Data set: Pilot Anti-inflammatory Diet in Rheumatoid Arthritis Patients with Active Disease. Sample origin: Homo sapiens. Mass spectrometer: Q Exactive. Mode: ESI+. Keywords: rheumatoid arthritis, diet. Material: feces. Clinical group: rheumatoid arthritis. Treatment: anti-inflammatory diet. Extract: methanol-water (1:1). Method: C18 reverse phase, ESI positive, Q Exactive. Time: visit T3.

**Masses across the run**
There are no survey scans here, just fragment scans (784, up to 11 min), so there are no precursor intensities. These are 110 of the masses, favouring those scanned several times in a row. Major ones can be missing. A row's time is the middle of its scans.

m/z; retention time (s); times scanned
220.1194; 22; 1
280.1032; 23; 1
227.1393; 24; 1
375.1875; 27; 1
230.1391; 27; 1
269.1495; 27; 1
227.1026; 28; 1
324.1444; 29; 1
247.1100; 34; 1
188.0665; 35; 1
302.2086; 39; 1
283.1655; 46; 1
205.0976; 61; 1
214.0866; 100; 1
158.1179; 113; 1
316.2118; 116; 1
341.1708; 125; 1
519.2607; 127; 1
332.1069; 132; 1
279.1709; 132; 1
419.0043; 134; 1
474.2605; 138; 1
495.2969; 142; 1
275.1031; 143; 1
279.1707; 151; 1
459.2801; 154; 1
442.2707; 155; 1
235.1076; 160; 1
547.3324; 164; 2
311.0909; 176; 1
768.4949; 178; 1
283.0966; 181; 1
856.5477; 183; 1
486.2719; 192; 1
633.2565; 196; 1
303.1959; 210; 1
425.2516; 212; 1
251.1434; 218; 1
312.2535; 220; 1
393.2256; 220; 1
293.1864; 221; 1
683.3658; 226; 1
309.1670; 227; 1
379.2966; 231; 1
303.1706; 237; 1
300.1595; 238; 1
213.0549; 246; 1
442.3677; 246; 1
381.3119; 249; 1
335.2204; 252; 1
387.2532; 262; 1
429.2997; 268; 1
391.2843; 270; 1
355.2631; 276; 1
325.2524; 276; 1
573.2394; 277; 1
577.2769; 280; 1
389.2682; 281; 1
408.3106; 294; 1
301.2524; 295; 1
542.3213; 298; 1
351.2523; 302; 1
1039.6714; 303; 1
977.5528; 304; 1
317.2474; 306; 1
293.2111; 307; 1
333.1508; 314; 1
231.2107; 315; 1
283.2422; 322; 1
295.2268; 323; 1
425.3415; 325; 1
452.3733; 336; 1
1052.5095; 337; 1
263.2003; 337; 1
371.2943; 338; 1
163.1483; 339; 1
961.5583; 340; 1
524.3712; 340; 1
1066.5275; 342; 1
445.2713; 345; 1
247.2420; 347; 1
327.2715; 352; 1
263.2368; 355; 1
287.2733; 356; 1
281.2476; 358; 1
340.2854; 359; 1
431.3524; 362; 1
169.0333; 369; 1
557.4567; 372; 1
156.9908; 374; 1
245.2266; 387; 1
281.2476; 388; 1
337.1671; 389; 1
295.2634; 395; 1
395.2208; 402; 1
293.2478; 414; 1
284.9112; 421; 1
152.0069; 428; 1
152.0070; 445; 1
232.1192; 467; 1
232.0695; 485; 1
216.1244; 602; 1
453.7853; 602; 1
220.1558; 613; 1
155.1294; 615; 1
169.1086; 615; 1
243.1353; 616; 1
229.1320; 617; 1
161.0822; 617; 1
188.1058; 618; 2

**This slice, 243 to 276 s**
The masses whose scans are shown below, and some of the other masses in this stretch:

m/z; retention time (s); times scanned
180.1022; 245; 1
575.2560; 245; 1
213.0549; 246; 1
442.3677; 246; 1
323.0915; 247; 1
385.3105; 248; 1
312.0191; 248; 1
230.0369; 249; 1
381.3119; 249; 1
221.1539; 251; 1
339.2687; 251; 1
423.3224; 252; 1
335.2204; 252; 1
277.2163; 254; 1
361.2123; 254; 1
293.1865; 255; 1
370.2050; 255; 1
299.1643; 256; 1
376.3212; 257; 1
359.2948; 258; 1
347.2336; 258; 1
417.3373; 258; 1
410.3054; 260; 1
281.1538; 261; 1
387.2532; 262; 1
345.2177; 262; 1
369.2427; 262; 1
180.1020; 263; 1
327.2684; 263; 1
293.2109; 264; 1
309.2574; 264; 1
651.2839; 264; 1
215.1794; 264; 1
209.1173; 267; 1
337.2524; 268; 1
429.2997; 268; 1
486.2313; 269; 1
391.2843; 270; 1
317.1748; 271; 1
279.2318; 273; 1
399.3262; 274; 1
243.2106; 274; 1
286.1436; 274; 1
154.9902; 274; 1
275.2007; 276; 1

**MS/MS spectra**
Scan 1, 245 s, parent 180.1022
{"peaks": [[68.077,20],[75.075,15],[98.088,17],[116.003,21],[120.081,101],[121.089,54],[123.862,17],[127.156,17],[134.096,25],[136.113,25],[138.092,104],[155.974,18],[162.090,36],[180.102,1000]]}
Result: Tentative composition C10H14NO2+. May be an in-source fragment.
Peak formulas, by exact mass:
- m/z 180.102 precursor
- m/z 138.092 C8H12NO+ (C2H2O lost)
- m/z 136.113 C9H14N+ (CO2 lost)
- m/z 134.096 C9H12N+ (CH2O2 lost)
- m/z 121.089 C8H11N+•
- m/z 120.081 C8H10N+ (C2H4O2 lost)

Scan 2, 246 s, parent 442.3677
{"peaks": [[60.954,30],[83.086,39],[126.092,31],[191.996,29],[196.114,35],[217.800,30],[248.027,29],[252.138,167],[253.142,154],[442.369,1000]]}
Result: Fragments with one fitting formula: 126.092 C7H12NO+, 83.086 C6H11+.

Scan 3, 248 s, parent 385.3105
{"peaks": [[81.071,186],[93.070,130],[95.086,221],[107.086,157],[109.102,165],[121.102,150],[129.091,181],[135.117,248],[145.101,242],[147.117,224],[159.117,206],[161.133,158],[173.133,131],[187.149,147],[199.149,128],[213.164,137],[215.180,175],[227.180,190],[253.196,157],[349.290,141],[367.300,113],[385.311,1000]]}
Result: Ion formula C26H41O2+; adduct and structure open. Class: Steroids and steroid derivatives.
Peak formulas, by exact mass:
- m/z 385.311 precursor
- m/z 367.300 C26H39O+ (H2O lost)
- m/z 349.290 C26H37+ (2 H2O lost)
- m/z 253.196 C19H25+
- m/z 227.180 C17H23+
- m/z 215.180 C16H23+
- m/z 213.164 C16H21+
- m/z 199.149 C15H19+
- m/z 187.149 C14H19+
- m/z 173.133 C13H17+
- m/z 161.133 C12H17+
- m/z 159.117 C12H15+
- m/z 147.117 C11H15+
- m/z 145.101 C11H13+
- m/z 135.117 C10H15+
- m/z 129.091 C7H13O2+
- m/z 121.102 C9H13+
- m/z 109.102 C8H13+
- m/z 107.086 C8H11+
- m/z 95.086 C7H11+
- m/z 93.070 C7H9+
- m/z 81.071 C6H9+

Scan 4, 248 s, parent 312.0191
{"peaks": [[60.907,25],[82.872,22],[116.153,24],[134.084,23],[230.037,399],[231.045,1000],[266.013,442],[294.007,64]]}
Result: 5-Hydroxy Diclofenac, O=C(O)Cc1cc(O)ccc1Nc1c(Cl)cccc1Cl or a close isomer (C14H11Cl2NO3, [M+H]+). Class: Benzene and substituted derivatives.
Peak formulas, by exact mass:
- m/z 266.013 C13H10Cl2NO+ (CH2O2 lost)
- m/z 231.045 C13H10ClNO+•
- m/z 230.037 C13H9ClNO+ (CH3ClO2 lost)

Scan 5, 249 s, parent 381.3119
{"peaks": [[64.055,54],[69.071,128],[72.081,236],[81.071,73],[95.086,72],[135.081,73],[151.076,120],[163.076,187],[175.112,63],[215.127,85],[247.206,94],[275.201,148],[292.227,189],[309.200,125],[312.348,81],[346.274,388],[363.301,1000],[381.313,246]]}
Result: Likely formula C22H40N2O3 ([M+H]+, ion C22H41N2O3+).
Peak formulas, by exact mass:
- m/z 381.313 precursor
- m/z 363.301 C22H39N2O2+ (H2O lost)
- m/z 346.274 C22H36NO2+ (H2O + NH3 lost)
- m/z 292.227 C18H30NO2+ (C4H11NO lost)
- m/z 247.206 C17H27O+
- m/z 175.112 C12H15O+
- m/z 163.076 C10H11O2+
- m/z 151.076 C9H11O2+
- m/z 135.081 C9H11O+
- m/z 95.086 C7H11+
- m/z 81.071 C6H9+
- m/z 72.081 C4H10N+
- m/z 69.071 C5H9+

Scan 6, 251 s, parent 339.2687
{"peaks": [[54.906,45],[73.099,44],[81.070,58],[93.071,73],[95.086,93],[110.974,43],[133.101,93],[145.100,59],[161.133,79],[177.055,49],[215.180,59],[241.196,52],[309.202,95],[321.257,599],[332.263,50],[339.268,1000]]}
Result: Tentative composition C24H35O+.
Peak formulas, by exact mass:
- m/z 339.268 precursor
- m/z 321.257 C24H33+ (H2O lost)
- m/z 241.196 C18H25+ (C6H10O lost)
- m/z 215.180 C16H23+
- m/z 161.133 C12H17+
- m/z 133.101 C10H13+
- m/z 95.086 C7H11+
- m/z 93.071 C7H9+
- m/z 81.070 C6H9+

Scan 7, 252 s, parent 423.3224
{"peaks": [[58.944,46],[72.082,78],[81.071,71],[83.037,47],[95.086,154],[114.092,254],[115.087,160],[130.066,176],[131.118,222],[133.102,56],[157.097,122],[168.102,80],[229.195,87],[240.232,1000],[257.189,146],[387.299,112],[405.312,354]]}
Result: Tentative composition C24H43N2O4+.
Peak formulas, by exact mass:
- m/z 405.312 C24H41N2O3+ (H2O lost)
- m/z 240.232 C15H30NO+
- m/z 229.195 C17H25+
- m/z 168.102 C9H14NO2+
- m/z 157.097 C7H13N2O2+
- m/z 133.102 C10H13+
- m/z 131.118 C6H15N2O+
- m/z 130.066 C9H8N+
- m/z 115.087 C5H11N2O+
- m/z 114.092 C6H12NO+
- m/z 95.086 C7H11+
- m/z 81.071 C6H9+
- m/z 72.082 C4H10N+

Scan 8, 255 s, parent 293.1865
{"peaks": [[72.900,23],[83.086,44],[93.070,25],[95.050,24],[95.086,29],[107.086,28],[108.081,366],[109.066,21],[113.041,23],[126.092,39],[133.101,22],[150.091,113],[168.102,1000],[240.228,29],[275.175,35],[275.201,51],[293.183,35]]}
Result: Ion formula C16H25N2O3+; adduct and structure open.
Peak formulas, by exact mass:
- m/z 168.102 C9H14NO2+
- m/z 150.091 C9H12NO+
- m/z 108.081 C7H10N+
- m/z 83.086 C6H11+

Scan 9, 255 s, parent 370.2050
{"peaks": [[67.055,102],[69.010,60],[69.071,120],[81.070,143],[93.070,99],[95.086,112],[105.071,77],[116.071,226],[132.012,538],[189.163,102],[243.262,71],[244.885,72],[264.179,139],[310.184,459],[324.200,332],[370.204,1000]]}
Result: Likely formula C19H31NO4S ([M+H]+, ion C19H32NO4S+).
Peak formulas, by exact mass:
- m/z 370.204 precursor
- m/z 324.200 C18H30NO2S+ (CH2O2 lost)
- m/z 310.184 C17H28NO2S+ (C2H4O2 lost)
- m/z 264.179 C16H26NS+
- m/z 189.163 C14H21+
- m/z 132.012 C4H6NO2S+
- m/z 116.071 C5H10NO2+
- m/z 105.071 C8H9+
- m/z 95.086 C7H11+
- m/z 93.070 C7H9+
- m/z 81.070 C6H9+
- m/z 69.071 C5H9+
- m/z 67.055 C5H7+

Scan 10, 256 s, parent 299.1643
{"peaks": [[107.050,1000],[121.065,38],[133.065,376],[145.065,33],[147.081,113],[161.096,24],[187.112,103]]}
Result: Ion formula C19H23O3+; adduct and structure open.
Peak formulas, by exact mass:
- m/z 187.112 C13H15O+
- m/z 147.081 C10H11O+
- m/z 133.065 C9H9O+
- m/z 107.050 C7H7O+

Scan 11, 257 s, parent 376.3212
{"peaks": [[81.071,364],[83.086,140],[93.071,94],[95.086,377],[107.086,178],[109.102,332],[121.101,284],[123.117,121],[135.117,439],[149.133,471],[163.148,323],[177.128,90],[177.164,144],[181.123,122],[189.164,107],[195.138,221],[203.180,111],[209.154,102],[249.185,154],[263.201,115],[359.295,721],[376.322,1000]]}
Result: Ion formula C24H42NO2+; adduct and structure open.
Peak formulas, by exact mass:
- m/z 376.322 precursor
- m/z 359.295 C24H39O2+ (NH3 lost)
- m/z 263.201 C17H27O2+
- m/z 249.185 C16H25O2+
- m/z 209.154 C13H21O2+
- m/z 203.180 C15H23+
- m/z 195.138 C12H19O2+
- m/z 189.164 C14H21+
- m/z 181.123 C11H17O2+
- m/z 177.164 C13H21+
- m/z 177.128 C12H17O+
- m/z 163.148 C12H19+
- m/z 149.133 C11H17+
- m/z 135.117 C10H15+
- m/z 123.117 C9H15+
- m/z 121.101 C9H13+
- m/z 109.102 C8H13+
- m/z 107.086 C8H11+
- m/z 95.086 C7H11+
- m/z 93.071 C7H9+
- m/z 83.086 C6H11+
- m/z 81.071 C6H9+

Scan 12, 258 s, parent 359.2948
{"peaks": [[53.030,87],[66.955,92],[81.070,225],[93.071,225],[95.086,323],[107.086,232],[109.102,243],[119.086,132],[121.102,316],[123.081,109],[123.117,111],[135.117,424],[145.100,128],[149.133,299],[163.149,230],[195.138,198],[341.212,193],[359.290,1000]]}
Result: Ion formula C24H39O2+; adduct and structure open.
Peak formulas, by exact mass:
- m/z 195.138 C12H19O2+
- m/z 163.149 C12H19+
- m/z 149.133 C11H17+
- m/z 135.117 C10H15+
- m/z 123.117 C9H15+
- m/z 123.081 C8H11O+
- m/z 121.102 C9H13+
- m/z 119.086 C9H11+
- m/z 109.102 C8H13+
- m/z 107.086 C8H11+
- m/z 95.086 C7H11+
- m/z 93.071 C7H9+
- m/z 81.070 C6H9+

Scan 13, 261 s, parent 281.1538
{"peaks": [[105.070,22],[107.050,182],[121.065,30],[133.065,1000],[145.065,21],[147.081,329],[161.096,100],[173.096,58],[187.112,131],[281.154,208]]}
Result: Ion formula C19H21O2+; adduct and structure open.
Peak formulas, by exact mass:
- m/z 281.154 precursor
- m/z 187.112 C13H15O+ (C6H6O lost)
- m/z 173.096 C12H13O+
- m/z 161.096 C11H13O+
- m/z 147.081 C10H11O+
- m/z 133.065 C9H9O+
- m/z 107.050 C7H7O+

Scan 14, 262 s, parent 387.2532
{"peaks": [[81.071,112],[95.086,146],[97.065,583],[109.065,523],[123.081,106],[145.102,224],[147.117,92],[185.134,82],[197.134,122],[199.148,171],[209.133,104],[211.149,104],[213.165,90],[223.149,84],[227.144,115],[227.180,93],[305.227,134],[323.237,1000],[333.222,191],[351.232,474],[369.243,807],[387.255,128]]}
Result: Ion formula C24H35O4+; adduct and structure open.
Peak formulas, by exact mass:
- m/z 387.255 precursor
- m/z 369.243 C24H33O3+ (H2O lost)
- m/z 351.232 C24H31O2+ (2 H2O lost)
- m/z 333.222 C24H29O+ (3 H2O lost)
- m/z 323.237 C23H31O+ (CH2O2 + H2O lost)
- m/z 305.227 C23H29+
- m/z 227.180 C17H23+
- m/z 227.144 C16H19O+
- m/z 223.149 C17H19+
- m/z 213.165 C16H21+
- m/z 211.149 C16H19+
- m/z 209.133 C16H17+
- m/z 199.148 C15H19+
- m/z 197.134 C15H17+
- m/z 185.134 C14H17+
- m/z 147.117 C11H15+
- m/z 145.102 C11H13+
- m/z 123.081 C8H11O+
- m/z 109.065 C7H9O+
- m/z 97.065 C6H9O+
- m/z 95.086 C7H11+
- m/z 81.071 C6H9+

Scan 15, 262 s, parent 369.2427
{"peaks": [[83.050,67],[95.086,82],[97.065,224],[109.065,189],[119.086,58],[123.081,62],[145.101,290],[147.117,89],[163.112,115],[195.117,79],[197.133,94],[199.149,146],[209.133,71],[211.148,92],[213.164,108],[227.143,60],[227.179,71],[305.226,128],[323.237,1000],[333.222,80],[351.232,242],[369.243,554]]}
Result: Ion formula C24H33O3+; adduct and structure open. Class: Steroids and steroid derivatives.
Peak formulas, by exact mass:
- m/z 369.243 precursor
- m/z 351.232 C24H31O2+ (H2O lost)
- m/z 333.222 C24H29O+ (2 H2O lost)
- m/z 323.237 C23H31O+ (CH2O2 lost)
- m/z 305.226 C23H29+ (CH2O2 + H2O lost)
- m/z 227.179 C17H23+
- m/z 227.143 C16H19O+
- m/z 213.164 C16H21+
- m/z 211.148 C16H19+
- m/z 209.133 C16H17+
- m/z 199.149 C15H19+
- m/z 197.133 C15H17+
- m/z 195.117 C15H15+
- m/z 163.112 C11H15O+
- m/z 147.117 C11H15+
- m/z 145.101 C11H13+
- m/z 123.081 C8H11O+
- m/z 119.086 C9H11+
- m/z 109.065 C7H9O+
- m/z 97.065 C6H9O+
- m/z 95.086 C7H11+
- m/z 83.050 C5H7O+

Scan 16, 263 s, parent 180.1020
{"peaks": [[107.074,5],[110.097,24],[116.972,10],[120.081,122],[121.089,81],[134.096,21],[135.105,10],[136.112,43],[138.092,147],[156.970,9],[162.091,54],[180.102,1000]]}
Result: Ion formula C10H14NO2+; adduct and structure open.
Peak formulas, by exact mass:
- m/z 180.102 precursor
- m/z 162.091 C10H12NO+ (H2O lost)
- m/z 138.092 C8H12NO+ (C2H2O lost)
- m/z 136.112 C9H14N+ (CO2 lost)
- m/z 134.096 C9H12N+ (CH2O2 lost)
- m/z 121.089 C8H11N+•
- m/z 120.081 C8H10N+ (C2H4O2 lost)
- m/z 110.097 C7H12N+ (C3H2O2 lost)

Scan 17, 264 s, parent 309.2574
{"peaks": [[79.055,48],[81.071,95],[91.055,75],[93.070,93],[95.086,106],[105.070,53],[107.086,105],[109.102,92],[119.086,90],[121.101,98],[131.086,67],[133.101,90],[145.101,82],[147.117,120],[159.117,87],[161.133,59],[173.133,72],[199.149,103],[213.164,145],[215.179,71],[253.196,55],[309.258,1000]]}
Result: Ion formula C23H33+; adduct and structure open. Another ion of the same compound would help confirm this.
Peak formulas, by exact mass:
- m/z 309.258 precursor
- m/z 253.196 C19H25+ (C4H8 lost)
- m/z 213.164 C16H21+ (C7H12 lost)
- m/z 199.149 C15H19+
- m/z 173.133 C13H17+
- m/z 161.133 C12H17+
- m/z 159.117 C12H15+
- m/z 147.117 C11H15+
- m/z 145.101 C11H13+
- m/z 133.101 C10H13+
- m/z 131.086 C10H11+
- m/z 121.101 C9H13+
- m/z 119.086 C9H11+
- m/z 109.102 C8H13+
- m/z 107.086 C8H11+
- m/z 105.070 C8H9+
- m/z 95.086 C7H11+
- m/z 93.070 C7H9+
- m/z 91.055 C7H7+
- m/z 81.071 C6H9+
- m/z 79.055 C6H7+

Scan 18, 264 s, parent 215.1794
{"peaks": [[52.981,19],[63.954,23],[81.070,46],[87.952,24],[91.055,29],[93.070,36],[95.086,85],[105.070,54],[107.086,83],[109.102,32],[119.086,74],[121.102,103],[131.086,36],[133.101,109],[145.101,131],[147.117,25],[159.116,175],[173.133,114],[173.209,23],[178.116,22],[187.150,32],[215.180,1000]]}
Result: Ion formula C16H23+; adduct and structure open.
Peak formulas, by exact mass:
- m/z 215.180 precursor
- m/z 173.133 C13H17+ (C3H6 lost)
- m/z 159.116 C12H15+ (C4H8 lost)
- m/z 147.117 C11H15+ (C5H8 lost)
- m/z 145.101 C11H13+ (C5H10 lost)
- m/z 133.101 C10H13+ (C6H10 lost)
- m/z 131.086 C10H11+ (C6H12 lost)
- m/z 121.102 C9H13+ (C7H10 lost)
- m/z 119.086 C9H11+ (C7H12 lost)
- m/z 109.102 C8H13+
- m/z 107.086 C8H11+
- m/z 105.070 C8H9+
- m/z 95.086 C7H11+
- m/z 93.070 C7H9+
- m/z 91.055 C7H7+
- m/z 81.070 C6H9+

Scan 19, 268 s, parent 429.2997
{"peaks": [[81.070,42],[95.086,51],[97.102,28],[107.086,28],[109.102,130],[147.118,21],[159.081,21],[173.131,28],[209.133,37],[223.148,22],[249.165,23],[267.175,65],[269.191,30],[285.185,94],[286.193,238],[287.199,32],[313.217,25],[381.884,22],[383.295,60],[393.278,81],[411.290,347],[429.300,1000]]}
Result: Ion formula C27H41O4+; adduct and structure open.
Peak formulas, by exact mass:
- m/z 429.300 precursor
- m/z 411.290 C27H39O3+ (H2O lost)
- m/z 383.295 C26H39O2+ (CH2O2 lost)
- m/z 313.217 C21H29O2+
- m/z 286.193 C19H26O2+•
- m/z 285.185 C19H25O2+
- m/z 269.191 C19H25O+
- m/z 267.175 C19H23O+
- m/z 209.133 C16H17+
- m/z 159.081 C11H11O+
- m/z 147.118 C11H15+
- m/z 109.102 C8H13+
- m/z 107.086 C8H11+
- m/z 97.102 C7H13+
- m/z 95.086 C7H11+
- m/z 81.070 C6H9+

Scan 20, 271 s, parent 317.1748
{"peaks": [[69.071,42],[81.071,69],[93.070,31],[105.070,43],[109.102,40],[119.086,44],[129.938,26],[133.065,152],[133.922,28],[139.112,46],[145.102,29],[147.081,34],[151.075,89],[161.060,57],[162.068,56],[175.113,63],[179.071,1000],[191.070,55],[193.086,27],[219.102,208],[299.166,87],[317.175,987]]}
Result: Ion formula C19H25O4+; adduct and structure open.
Peak formulas, by exact mass:
- m/z 317.175 precursor
- m/z 299.166 C19H23O3+ (H2O lost)
- m/z 219.102 C13H15O3+ (C6H10O lost)
- m/z 191.070 C11H11O3+
- m/z 179.071 C10H11O3+
- m/z 175.113 C12H15O+
- m/z 161.060 C10H9O2+
- m/z 151.075 C9H11O2+
- m/z 139.112 C9H15O+
- m/z 133.065 C9H9O+
- m/z 119.086 C9H11+
- m/z 109.102 C8H13+
- m/z 105.070 C8H9+
- m/z 81.071 C6H9+
- m/z 69.071 C5H9+

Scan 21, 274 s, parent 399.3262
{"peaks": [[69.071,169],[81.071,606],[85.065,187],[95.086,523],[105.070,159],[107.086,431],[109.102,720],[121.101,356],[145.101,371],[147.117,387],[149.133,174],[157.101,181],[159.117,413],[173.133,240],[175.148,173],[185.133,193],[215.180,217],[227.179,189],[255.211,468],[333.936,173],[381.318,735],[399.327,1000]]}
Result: Ion formula C27H43O2+; adduct and structure open.
Peak formulas, by exact mass:
- m/z 399.327 precursor
- m/z 381.318 C27H41O+ (H2O lost)
- m/z 255.211 C19H27+
- m/z 227.179 C17H23+
- m/z 215.180 C16H23+
- m/z 185.133 C14H17+
- m/z 175.148 C13H19+
- m/z 173.133 C13H17+
- m/z 159.117 C12H15+
- m/z 157.101 C12H13+
- m/z 149.133 C11H17+
- m/z 147.117 C11H15+
- m/z 145.101 C11H13+
- m/z 121.101 C9H13+
- m/z 109.102 C8H13+
- m/z 107.086 C8H11+
- m/z 105.070 C8H9+
- m/z 95.086 C7H11+
- m/z 85.065 C5H9O+
- m/z 81.071 C6H9+
- m/z 69.071 C5H9+

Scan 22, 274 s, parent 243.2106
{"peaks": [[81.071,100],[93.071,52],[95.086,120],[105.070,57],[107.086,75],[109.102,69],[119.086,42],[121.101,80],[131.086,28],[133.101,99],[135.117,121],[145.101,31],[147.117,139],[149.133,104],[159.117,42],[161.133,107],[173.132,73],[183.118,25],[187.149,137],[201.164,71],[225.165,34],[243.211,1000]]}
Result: Ion formula C18H27+; adduct and structure open.
Peak formulas, by exact mass:
- m/z 243.211 precursor
- m/z 201.164 C15H21+ (C3H6 lost)
- m/z 187.149 C14H19+ (C4H8 lost)
- m/z 173.132 C13H17+ (C5H10 lost)
- m/z 161.133 C12H17+ (C6H10 lost)
- m/z 159.117 C12H15+ (C6H12 lost)
- m/z 149.133 C11H17+ (C7H10 lost)
- m/z 147.117 C11H15+ (C7H12 lost)
- m/z 145.101 C11H13+ (C7H14 lost)
- m/z 135.117 C10H15+
- m/z 133.101 C10H13+
- m/z 131.086 C10H11+
- m/z 121.101 C9H13+
- m/z 119.086 C9H11+
- m/z 109.102 C8H13+
- m/z 107.086 C8H11+
- m/z 105.070 C8H9+
- m/z 95.086 C7H11+
- m/z 93.071 C7H9+
- m/z 81.071 C6H9+

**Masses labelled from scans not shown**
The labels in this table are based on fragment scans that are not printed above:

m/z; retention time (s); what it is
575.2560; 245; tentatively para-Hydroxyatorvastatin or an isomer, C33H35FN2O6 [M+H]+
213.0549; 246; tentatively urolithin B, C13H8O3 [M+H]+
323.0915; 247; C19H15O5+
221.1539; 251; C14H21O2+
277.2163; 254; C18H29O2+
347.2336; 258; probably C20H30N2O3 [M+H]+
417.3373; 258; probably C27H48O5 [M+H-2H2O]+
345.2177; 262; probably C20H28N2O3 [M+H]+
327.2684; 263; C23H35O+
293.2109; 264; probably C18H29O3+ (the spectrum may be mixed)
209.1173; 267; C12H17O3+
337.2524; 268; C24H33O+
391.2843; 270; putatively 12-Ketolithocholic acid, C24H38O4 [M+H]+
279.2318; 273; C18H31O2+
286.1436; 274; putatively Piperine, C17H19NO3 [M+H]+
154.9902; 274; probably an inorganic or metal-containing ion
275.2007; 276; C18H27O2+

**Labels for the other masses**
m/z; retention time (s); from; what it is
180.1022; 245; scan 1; tentatively C10H14NO2+
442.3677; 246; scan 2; unassigned
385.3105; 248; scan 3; C26H41O2+
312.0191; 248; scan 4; 5-Hydroxy Diclofenac or an isomer, C14H11Cl2NO3 [M+H]+
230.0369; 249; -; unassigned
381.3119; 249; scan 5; probably C22H40N2O3 [M+H]+
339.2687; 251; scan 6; tentatively C24H35O+
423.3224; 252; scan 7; tentatively C24H43N2O4+
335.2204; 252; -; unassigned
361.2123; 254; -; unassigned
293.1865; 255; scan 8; C16H25N2O3+
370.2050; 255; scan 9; probably C19H31NO4S [M+H]+
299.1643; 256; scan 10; C19H23O3+
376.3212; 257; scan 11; C24H42NO2+
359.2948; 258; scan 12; C24H39O2+
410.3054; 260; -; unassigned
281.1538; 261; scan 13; C19H21O2+
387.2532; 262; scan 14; C24H35O4+
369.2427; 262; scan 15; C24H33O3+
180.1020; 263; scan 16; C10H14NO2+
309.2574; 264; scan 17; probably C23H33+
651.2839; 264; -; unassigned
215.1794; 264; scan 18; C16H23+
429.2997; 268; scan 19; C27H41O4+
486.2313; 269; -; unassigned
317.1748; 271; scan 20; C19H25O4+
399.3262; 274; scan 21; C27H43O2+
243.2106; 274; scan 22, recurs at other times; C18H27+ (perhaps background, or a peak's tail)